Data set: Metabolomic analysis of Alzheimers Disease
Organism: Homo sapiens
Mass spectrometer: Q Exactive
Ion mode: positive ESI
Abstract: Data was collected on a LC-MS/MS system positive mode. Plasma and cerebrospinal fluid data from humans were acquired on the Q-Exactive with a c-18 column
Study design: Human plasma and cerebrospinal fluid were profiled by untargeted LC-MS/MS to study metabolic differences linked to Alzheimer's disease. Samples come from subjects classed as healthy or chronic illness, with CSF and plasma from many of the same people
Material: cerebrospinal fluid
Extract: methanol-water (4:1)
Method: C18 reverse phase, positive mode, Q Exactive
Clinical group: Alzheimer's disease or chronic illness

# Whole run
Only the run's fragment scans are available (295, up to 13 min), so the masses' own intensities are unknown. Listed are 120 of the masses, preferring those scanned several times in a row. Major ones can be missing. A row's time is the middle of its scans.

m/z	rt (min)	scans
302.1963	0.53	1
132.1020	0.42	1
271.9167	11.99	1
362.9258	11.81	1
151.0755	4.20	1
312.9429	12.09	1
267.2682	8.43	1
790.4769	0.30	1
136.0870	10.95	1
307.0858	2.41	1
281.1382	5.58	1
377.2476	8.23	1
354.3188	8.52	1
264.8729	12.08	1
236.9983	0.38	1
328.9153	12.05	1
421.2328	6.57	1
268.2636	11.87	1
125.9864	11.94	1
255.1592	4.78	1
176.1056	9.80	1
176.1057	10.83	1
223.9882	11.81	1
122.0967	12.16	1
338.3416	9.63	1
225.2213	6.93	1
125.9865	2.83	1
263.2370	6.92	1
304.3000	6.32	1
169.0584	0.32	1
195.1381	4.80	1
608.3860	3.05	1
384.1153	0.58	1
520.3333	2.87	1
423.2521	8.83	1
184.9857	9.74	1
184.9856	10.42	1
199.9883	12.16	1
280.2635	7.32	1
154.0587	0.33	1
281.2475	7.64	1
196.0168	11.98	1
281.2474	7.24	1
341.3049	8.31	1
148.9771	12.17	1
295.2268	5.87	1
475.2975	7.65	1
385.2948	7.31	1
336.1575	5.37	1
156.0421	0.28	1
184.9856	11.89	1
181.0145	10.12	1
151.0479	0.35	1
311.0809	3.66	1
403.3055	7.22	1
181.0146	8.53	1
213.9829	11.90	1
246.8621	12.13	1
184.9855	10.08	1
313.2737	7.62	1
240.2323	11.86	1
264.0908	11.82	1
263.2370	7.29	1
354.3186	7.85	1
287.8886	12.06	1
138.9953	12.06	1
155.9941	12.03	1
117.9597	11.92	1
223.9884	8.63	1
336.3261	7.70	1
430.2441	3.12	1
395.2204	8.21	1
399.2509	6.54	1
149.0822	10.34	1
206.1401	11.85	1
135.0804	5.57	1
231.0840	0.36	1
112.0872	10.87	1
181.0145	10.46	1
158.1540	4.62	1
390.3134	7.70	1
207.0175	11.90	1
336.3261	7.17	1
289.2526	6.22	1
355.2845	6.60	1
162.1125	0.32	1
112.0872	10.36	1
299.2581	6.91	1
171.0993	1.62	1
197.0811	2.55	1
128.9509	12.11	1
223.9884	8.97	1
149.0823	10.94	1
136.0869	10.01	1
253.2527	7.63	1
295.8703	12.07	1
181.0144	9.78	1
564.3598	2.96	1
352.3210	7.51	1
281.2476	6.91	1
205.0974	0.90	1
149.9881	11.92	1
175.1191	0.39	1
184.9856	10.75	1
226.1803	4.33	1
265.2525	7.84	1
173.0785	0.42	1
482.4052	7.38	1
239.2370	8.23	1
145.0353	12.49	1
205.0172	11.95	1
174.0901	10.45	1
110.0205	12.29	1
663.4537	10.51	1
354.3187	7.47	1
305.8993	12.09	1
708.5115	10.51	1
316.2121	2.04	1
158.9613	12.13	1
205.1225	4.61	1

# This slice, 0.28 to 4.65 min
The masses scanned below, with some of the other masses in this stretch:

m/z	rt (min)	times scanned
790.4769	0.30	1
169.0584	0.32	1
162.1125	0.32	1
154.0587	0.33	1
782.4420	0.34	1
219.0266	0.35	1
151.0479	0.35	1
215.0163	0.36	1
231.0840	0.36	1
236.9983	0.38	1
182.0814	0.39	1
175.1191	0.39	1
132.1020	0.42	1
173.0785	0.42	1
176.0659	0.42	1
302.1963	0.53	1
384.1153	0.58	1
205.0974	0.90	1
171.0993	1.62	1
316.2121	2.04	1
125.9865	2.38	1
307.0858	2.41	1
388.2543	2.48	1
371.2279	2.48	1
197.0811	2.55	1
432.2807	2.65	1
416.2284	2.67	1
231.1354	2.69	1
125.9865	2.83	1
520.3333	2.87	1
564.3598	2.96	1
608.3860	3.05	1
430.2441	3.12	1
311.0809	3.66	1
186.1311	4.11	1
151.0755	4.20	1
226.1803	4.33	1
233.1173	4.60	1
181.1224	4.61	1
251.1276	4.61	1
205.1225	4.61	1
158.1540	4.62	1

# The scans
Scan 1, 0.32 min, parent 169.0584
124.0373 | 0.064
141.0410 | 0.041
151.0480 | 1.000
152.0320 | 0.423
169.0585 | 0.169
C5H10N2O3, seen as [M+Na]+; assigned to Glutamine, NC(=O)CCC(N)C(=O)O. Confidence 0.94. Likely class: Carboxylic acids and derivatives.
Ranked candidates for C5H10N2O3 [M+Na]+:
- Glutamine, NC(=O)CCC(N)C(=O)O 0.94
- none of these 0.06
Assigned peaks:
- m/z 169.0585 C5H10N2NaO3+ precursor
- m/z 152.0320 C5H7NNaO3+
- m/z 151.0480 C5H8N2NaO2+
- m/z 124.0373 C4H7NNaO2+

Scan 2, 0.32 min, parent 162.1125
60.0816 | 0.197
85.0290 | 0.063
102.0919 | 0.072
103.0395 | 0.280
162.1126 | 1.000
The ion is C7H16NO3+. Confidence 1.00.
Assigned peaks:
- m/z 162.1126 C7H16NO3+ precursor
- m/z 103.0395 C4H7O3+
- m/z 102.0919 C5H12NO+
- m/z 85.0290 C4H5O2+
- m/z 60.0816 C3H10N+

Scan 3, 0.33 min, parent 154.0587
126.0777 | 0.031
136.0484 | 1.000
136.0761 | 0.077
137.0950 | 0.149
C4H9N3NaO2+; most likely C4H9N3O2 as [M+Na]+. No structure assigned. Confidence 0.91. Likely class: Carboxylic acids and derivatives.
Ranked candidates for C4H9N3O2 [M+Na]+:
- Creatine, CN(CC(=O)O)C(=N)N 0.38
- 2-carbamimidamidopropanoic acid, CC(NC(=N)N)C(=O)O 0.07
- none of these 0.55
Assigned peaks:
- m/z 136.0484 C4H7N3NaO+

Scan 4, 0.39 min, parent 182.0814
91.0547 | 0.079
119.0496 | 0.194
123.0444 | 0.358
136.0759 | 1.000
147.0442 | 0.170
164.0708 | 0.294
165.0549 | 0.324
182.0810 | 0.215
Putatively Tyrosine (C9H11NO3, [M+H]+): NC(Cc1ccc(O)cc1)C(=O)O. (Carboxylic acids and derivatives).
Assigned peaks:
- m/z 182.0810 C9H12NO3+ precursor
- m/z 165.0549 C9H9O3+
- m/z 147.0442 C9H7O2+
- m/z 136.0759 C8H10NO+
- m/z 123.0444 C7H7O2+
- m/z 119.0496 C8H7O+
- m/z 91.0547 C7H7+

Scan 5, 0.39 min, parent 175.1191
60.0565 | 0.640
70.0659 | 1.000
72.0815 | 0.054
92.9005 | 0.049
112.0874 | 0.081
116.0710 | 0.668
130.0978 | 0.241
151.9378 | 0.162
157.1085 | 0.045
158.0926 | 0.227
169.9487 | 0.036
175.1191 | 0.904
Putatively Arginine (C6H14N4O2, [M+H]+): N=C(N)NCCCC(N)C(=O)O. Class: Carboxylic acids and derivatives.
Assigned peaks:
- m/z 175.1191 C6H15N4O2+ precursor
- m/z 158.0926 C6H12N3O2+
- m/z 157.1085 C6H13N4O+
- m/z 130.0978 C5H12N3O+
- m/z 116.0710 C5H10NO2+
- m/z 112.0874 C5H10N3+
- m/z 72.0815 C4H10N+
- m/z 70.0659 C4H8N+

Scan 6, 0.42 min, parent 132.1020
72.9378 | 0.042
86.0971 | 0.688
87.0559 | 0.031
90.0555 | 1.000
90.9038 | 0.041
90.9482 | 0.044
C6H14NO2+; most likely C6H13NO2 as [M+H]+. No structure assigned. Confidence 0.96. Likely class: Carboxylic acids and derivatives.
Ranked candidates for C6H13NO2 [M+H]+:
- 2-(propan-2-ylamino)propanoic acid, CC(C)NC(C)C(=O)O 0.05
- Leucine, CC(C)CC(N)C(=O)O 0.05
- none of these 0.90
Assigned peaks:
- m/z 90.0555 C3H8NO2+
- m/z 86.0971 C5H12N+

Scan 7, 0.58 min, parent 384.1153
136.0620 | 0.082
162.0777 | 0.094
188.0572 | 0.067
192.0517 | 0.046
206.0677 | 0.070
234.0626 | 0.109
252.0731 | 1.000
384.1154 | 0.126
[M+H]+, C14H17N5O8, O=C(O)CC(Nc1ncnc2c1ncn2C1OC(CO)C(O)C1O)C(=O)O, S-N6-succinyladenosine [level 2]. (Nucleosides, nucleotides, and analogues > Purine nucleosides)

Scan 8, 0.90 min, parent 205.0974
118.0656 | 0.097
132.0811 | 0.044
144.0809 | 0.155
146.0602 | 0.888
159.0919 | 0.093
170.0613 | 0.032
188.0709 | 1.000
Tryptophan, C11H12N2O2, [M+H]+, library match (level 2). SMILES NC(Cc1c[nH]c2ccccc12)C(=O)O Alternative with the same formula: O=C(O)CNCc1c[nH]c2ccccc12. Class: Organoheterocyclic compounds / Indoles and derivatives.
Assigned peaks:
- m/z 188.0709 C11H10NO2+
- m/z 170.0613 C11H8NO+
- m/z 159.0919 C10H11N2+
- m/z 146.0602 C9H8NO+
- m/z 144.0809 C10H10N+
- m/z 132.0811 C9H10N+
- m/z 118.0656 C8H8N+

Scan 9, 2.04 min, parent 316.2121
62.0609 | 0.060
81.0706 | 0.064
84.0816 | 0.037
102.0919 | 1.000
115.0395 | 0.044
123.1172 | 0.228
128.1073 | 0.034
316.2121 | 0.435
C16H30NO5+; most likely C16H29NO5 as [M+H]+. No structure assigned. Confidence 0.91. Likely class: Fatty Acyls.
Ranked candidates for C16H29NO5 [M+H]+:
- COC(=O)CCC(=O)OCCN1C(C)(C)CC(O)CC1(C)C 0.11
- CC1(C)CC(OC(=O)CCCC(=O)O)CC(C)(C)N1CCO (in silico) 0.03
- COC(=O)CCC(=O)OC1CC(C)(C)N(CCO)C(C)(C)C1 (in silico) 0.03
- none of these 0.83
Assigned peaks:
- m/z 316.2121 C16H30NO5+ precursor
- m/z 123.1172 C9H15+
- m/z 115.0395 C5H7O3+
- m/z 102.0919 C5H12NO+
- m/z 81.0706 C6H9+
- m/z 62.0609 C2H8NO+

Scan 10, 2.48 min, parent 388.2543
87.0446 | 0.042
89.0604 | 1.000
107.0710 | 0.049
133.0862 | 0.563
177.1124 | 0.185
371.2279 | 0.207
C16H34O9, seen as [M+NH4]+; assigned to Octaethylene glycol, OCCOCCOCCOCCOCCOCCOCCOCCO. Confidence 0.91. Likely class: Organooxygen compounds.
Ranked candidates for C16H34O9 [M+NH4]+:
- Octaethylene glycol, OCCOCCOCCOCCOCCOCCOCCOCCO 0.91
- none of these 0.09
Assigned peaks:
- m/z 371.2279 C16H35O9+
- m/z 177.1124 C8H17O4+
- m/z 133.0862 C6H13O3+
- m/z 107.0710 C4H11O3+
- m/z 89.0604 C4H9O2+
- m/z 87.0446 C4H7O2+

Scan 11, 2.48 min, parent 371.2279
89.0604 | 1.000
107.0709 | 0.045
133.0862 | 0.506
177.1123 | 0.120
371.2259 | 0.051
Appears at about the same time as scan 10, and together they fit one molecule, C16H34O9, as [M+NH4]+ there and [M+H]+ here. So this ion is probably C16H35O9+.
Assigned peaks:
- m/z 371.2259 C16H35O9+ precursor
- m/z 177.1123 C8H17O4+
- m/z 133.0862 C6H13O3+
- m/z 107.0709 C4H11O3+
- m/z 89.0604 C4H9O2+

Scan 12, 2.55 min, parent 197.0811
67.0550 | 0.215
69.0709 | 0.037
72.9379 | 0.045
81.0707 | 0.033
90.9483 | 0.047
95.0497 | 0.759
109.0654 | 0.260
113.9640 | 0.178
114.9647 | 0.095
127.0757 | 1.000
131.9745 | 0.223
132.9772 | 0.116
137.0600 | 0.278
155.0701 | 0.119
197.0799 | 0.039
The ion is C10H13O4+. Confidence 1.00.
Assigned peaks:
- m/z 197.0799 C10H13O4+ precursor
- m/z 155.0701 C8H11O3+
- m/z 137.0600 C8H9O2+
- m/z 127.0757 C7H11O2+
- m/z 109.0654 C7H9O+
- m/z 95.0497 C6H7O+
- m/z 67.0550 C5H7+

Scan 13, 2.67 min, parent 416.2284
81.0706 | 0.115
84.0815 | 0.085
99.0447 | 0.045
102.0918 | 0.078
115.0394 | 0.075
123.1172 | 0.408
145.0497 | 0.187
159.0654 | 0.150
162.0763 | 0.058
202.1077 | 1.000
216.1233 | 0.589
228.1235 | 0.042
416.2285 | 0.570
C20H34NO8+; most likely C20H33NO8 as [M+H]+. No structure assigned. Confidence 0.95.
Assigned peaks:
- m/z 416.2285 C20H34NO8+ precursor
- m/z 228.1235 C11H18NO4+
- m/z 216.1233 C10H18NO4+
- m/z 202.1077 C9H16NO4+
- m/z 162.0763 C6H12NO4+
- m/z 159.0654 C7H11O4+
- m/z 145.0497 C6H9O4+
- m/z 123.1172 C9H15+
- m/z 115.0394 C5H7O3+
- m/z 102.0918 C5H12NO+
- m/z 99.0447 C5H7O2+
- m/z 84.0815 C5H10N+
- m/z 81.0706 C6H9+

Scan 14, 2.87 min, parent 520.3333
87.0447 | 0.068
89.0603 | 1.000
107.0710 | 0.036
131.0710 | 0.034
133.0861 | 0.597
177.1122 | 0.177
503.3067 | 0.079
[M+NH4]+ of undecaethylene glycol (C22H46O12); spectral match. OCCOCCOCCOCCOCCOCCOCCOCCOCCOCCOCCO. Belongs to Organic oxygen compounds > Organooxygen compounds.
Assigned peaks:
- m/z 503.3067 C22H47O12+
- m/z 177.1122 C8H17O4+
- m/z 133.0861 C6H13O3+
- m/z 131.0710 C6H11O3+
- m/z 89.0603 C4H9O2+
- m/z 87.0447 C4H7O2+

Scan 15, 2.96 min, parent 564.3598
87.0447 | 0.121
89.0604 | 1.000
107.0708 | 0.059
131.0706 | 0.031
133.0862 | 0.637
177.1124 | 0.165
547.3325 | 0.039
C24H50O13, seen as [M+NH4]+. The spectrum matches dodecaethylene glycol, O(CCOCCOCCOCCOCCOCCO)CCOCCOCCOCCOCCOCCO (MSI level 2). Compound class: Organic oxygen compounds / Organooxygen compounds.
Assigned peaks:
- m/z 177.1124 C8H17O4+
- m/z 133.0862 C6H13O3+
- m/z 131.0706 C6H11O3+
- m/z 89.0604 C4H9O2+
- m/z 87.0447 C4H7O2+

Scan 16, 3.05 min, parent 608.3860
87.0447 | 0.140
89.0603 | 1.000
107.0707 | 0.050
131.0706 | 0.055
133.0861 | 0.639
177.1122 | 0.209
Tentative: HO-PEG13-OH (C26H54O14, [M+NH4]+), OCCOCCOCCOCCOCCOCCOCCOCCOCCOCCOCCOCCOCCO, or a close isomer.
Assigned peaks:
- m/z 177.1122 C8H17O4+
- m/z 133.0861 C6H13O3+
- m/z 89.0603 C4H9O2+
- m/z 87.0447 C4H7O2+

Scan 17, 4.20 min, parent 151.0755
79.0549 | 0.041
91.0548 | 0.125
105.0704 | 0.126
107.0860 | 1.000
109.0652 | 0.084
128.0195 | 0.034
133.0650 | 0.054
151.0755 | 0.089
C9H11O2+; most likely C9H10O2 as [M+H]+. No structure assigned. Confidence 0.99. Likely class: Benzene and substituted derivatives.
Ranked candidates for C9H10O2 [M+H]+:
- 3,4-Dimethylbenzoic acid, Cc1ccc(C(=O)O)cc1C 0.23
- Hydrocinnamic acid, O=C(O)CCc1ccccc1 0.09
- 3,5-dimethylbenzoic acid, Cc1cc(C)cc(C(=O)O)c1 0.08
- 2,3-dimethylbenzoic acid, Cc1cccc(C(=O)O)c1C 0.07
- 2,4-dimethylbenzoic acid, Cc1ccc(C(=O)O)c(C)c1 0.05
- none of these 0.48
Assigned peaks:
- m/z 151.0755 C9H11O2+ precursor
- m/z 133.0650 C9H9O+
- m/z 109.0652 C7H9O+
- m/z 107.0860 C8H11+
- m/z 105.0704 C8H9+
- m/z 91.0548 C7H7+
- m/z 79.0549 C6H7+

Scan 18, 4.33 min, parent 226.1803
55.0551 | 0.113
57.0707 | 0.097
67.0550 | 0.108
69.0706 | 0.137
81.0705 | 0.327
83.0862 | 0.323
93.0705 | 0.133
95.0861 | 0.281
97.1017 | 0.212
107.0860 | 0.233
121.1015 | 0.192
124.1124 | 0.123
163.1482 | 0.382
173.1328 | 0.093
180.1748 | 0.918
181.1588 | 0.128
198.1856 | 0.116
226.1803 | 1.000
The ion is C13H24NO2+. Confidence 1.00.
Ranked candidates:
- 13-amino-13-oxotridecanoic acid, NC(=O)CCCCCCCCCCCC(=O)O as [M+H-H2O]+ (in silico) 0.09
- azacyclotetradecane-2,14-dione, O=C1CCCCCCCCCCCC(=O)N1 as [M+H]+ 0.03
- 12-(methylamino)-12-oxododecanoic acid, CNC(=O)CCCCCCCCCCC(=O)O as [M+H-H2O]+ 0.03
- none of these 0.85
Assigned peaks:
- m/z 226.1803 C13H24NO2+ precursor
- m/z 198.1856 C12H24NO+
- m/z 181.1588 C12H21O+
- m/z 180.1748 C12H22N+
- m/z 173.1328 C13H17+
- m/z 163.1482 C12H19+
- m/z 124.1124 C8H14N+
- m/z 121.1015 C9H13+
- m/z 107.0860 C8H11+
- m/z 97.1017 C7H13+
- m/z 95.0861 C7H11+
- m/z 93.0705 C7H9+
- m/z 83.0862 C6H11+
- m/z 81.0705 C6H9+
- m/z 69.0706 C5H9+
- m/z 67.0550 C5H7+
- m/z 57.0707 C4H9+
- m/z 55.0551 C4H7+

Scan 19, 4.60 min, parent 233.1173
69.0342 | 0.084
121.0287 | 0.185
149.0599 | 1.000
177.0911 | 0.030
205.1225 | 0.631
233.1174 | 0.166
The ion is C14H17O3+. Confidence 1.00. Likely class: Organooxygen compounds.
Assigned peaks:
- m/z 233.1174 C14H17O3+ precursor
- m/z 205.1225 C13H17O2+
- m/z 149.0599 C9H9O2+
- m/z 121.0287 C7H5O2+
- m/z 69.0342 C4H5O+

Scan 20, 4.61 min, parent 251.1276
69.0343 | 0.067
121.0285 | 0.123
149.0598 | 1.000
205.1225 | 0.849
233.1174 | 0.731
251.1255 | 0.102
C14H19O4+; most likely C14H18O4 as [M+H]+. No structure assigned. Confidence 1.00. Likely class: Organooxygen compounds.
Ranked candidates for C14H18O4 [M+H]+:
- 5-(4-ethoxyphenyl)-3-methyl-5-oxopentanoic acid, CCOc1ccc(C(=O)CC(C)CC(=O)O)cc1 0.22
- 6-(4-ethoxyphenyl)-6-oxohexanoic acid, CCOc1ccc(C(=O)CCCCC(=O)O)cc1 0.17
- none of these 0.61
Assigned peaks:
- m/z 233.1174 C14H17O3+
- m/z 205.1225 C13H17O2+
- m/z 149.0598 C9H9O2+
- m/z 121.0285 C7H5O2+
- m/z 69.0343 C4H5O+

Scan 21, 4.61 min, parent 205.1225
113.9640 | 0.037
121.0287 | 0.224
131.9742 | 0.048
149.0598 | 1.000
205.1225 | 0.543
The ion is C13H17O2+. Confidence 0.99. Likely class: Organooxygen compounds. Possibly formed in the source.
Assigned peaks:
- m/z 205.1225 C13H17O2+ precursor
- m/z 149.0598 C9H9O2+
- m/z 121.0287 C7H5O2+

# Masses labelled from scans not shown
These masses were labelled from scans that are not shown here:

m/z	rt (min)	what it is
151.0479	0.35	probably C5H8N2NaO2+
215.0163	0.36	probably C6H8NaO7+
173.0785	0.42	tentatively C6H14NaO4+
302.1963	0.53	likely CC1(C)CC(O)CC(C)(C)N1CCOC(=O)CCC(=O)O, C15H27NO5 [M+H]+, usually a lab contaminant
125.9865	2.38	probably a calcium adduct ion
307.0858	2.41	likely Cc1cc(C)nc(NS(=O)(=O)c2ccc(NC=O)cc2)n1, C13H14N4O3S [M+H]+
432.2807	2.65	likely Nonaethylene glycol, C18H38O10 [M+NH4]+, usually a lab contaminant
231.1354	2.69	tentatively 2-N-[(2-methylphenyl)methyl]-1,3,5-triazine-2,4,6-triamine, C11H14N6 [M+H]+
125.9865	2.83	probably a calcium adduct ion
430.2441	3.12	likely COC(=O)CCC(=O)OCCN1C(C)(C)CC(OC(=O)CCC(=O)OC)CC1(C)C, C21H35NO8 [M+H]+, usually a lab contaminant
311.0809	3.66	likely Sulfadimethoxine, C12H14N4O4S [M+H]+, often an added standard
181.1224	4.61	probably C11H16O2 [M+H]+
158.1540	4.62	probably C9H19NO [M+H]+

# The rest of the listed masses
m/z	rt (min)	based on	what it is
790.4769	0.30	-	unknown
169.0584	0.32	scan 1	Glutamine, C5H10N2O3 [M+Na]+
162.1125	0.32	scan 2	C7H16NO3+
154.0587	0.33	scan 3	probably C4H9N3O2 [M+Na]+
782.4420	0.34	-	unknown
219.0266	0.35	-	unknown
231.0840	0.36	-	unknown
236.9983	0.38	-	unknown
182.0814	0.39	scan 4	putatively Tyrosine, C9H11NO3 [M+H]+
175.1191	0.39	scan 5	putatively Arginine, C6H14N4O2 [M+H]+
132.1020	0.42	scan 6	probably C6H13NO2 [M+H]+
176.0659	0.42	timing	probably [M+2Na-H]+ of the molecule that gives 132.1020 (C6H13NO2)
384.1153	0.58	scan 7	putatively S-N6-succinyladenosine, C14H17N5O8 [M+H]+
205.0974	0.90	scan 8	putatively Tryptophan or an isomer, C11H12N2O2 [M+H]+
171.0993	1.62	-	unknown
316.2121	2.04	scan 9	probably C16H29NO5 [M+H]+
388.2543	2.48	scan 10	Octaethylene glycol, C16H34O9 [M+NH4]+, usually a lab contaminant
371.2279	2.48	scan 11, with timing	probably [M+H]+ of the molecule that gives 388.2543 (Octaethylene glycol), usually a lab contaminant
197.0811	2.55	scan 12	C10H13O4+
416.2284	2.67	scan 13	probably C20H33NO8 [M+H]+
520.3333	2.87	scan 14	putatively undecaethylene glycol, C22H46O12 [M+NH4]+, usually a lab contaminant
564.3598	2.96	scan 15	putatively dodecaethylene glycol, C24H50O13 [M+NH4]+, usually a lab contaminant
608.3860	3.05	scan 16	tentatively HO-PEG13-OH or an isomer, C26H54O14 [M+NH4]+, usually a lab contaminant
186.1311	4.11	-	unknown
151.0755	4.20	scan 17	probably C9H10O2 [M+H]+
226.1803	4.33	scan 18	C13H24NO2+
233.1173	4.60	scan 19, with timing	probably [M+H-H2O]+ of the molecule that gives 251.1276 (C14H18O4)
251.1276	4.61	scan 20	probably C14H18O4 [M+H]+
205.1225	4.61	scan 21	C13H17O2+

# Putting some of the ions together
- At 0.42 min, 2 masses probably come from one molecule, C6H13NO2: 132.1020 [M+H]+ and 176.0659 [M+2Na-H]+.
- At 2.48 min, 2 masses probably come from one molecule, Octaethylene glycol (C16H34O9), usually a lab contaminant: 388.2543 [M+NH4]+ and 371.2279 [M+H]+.
- At 4.61 min, 2 masses probably come from one molecule, C14H18O4: 251.1276 [M+H]+ and 233.1173 [M+H-H2O]+.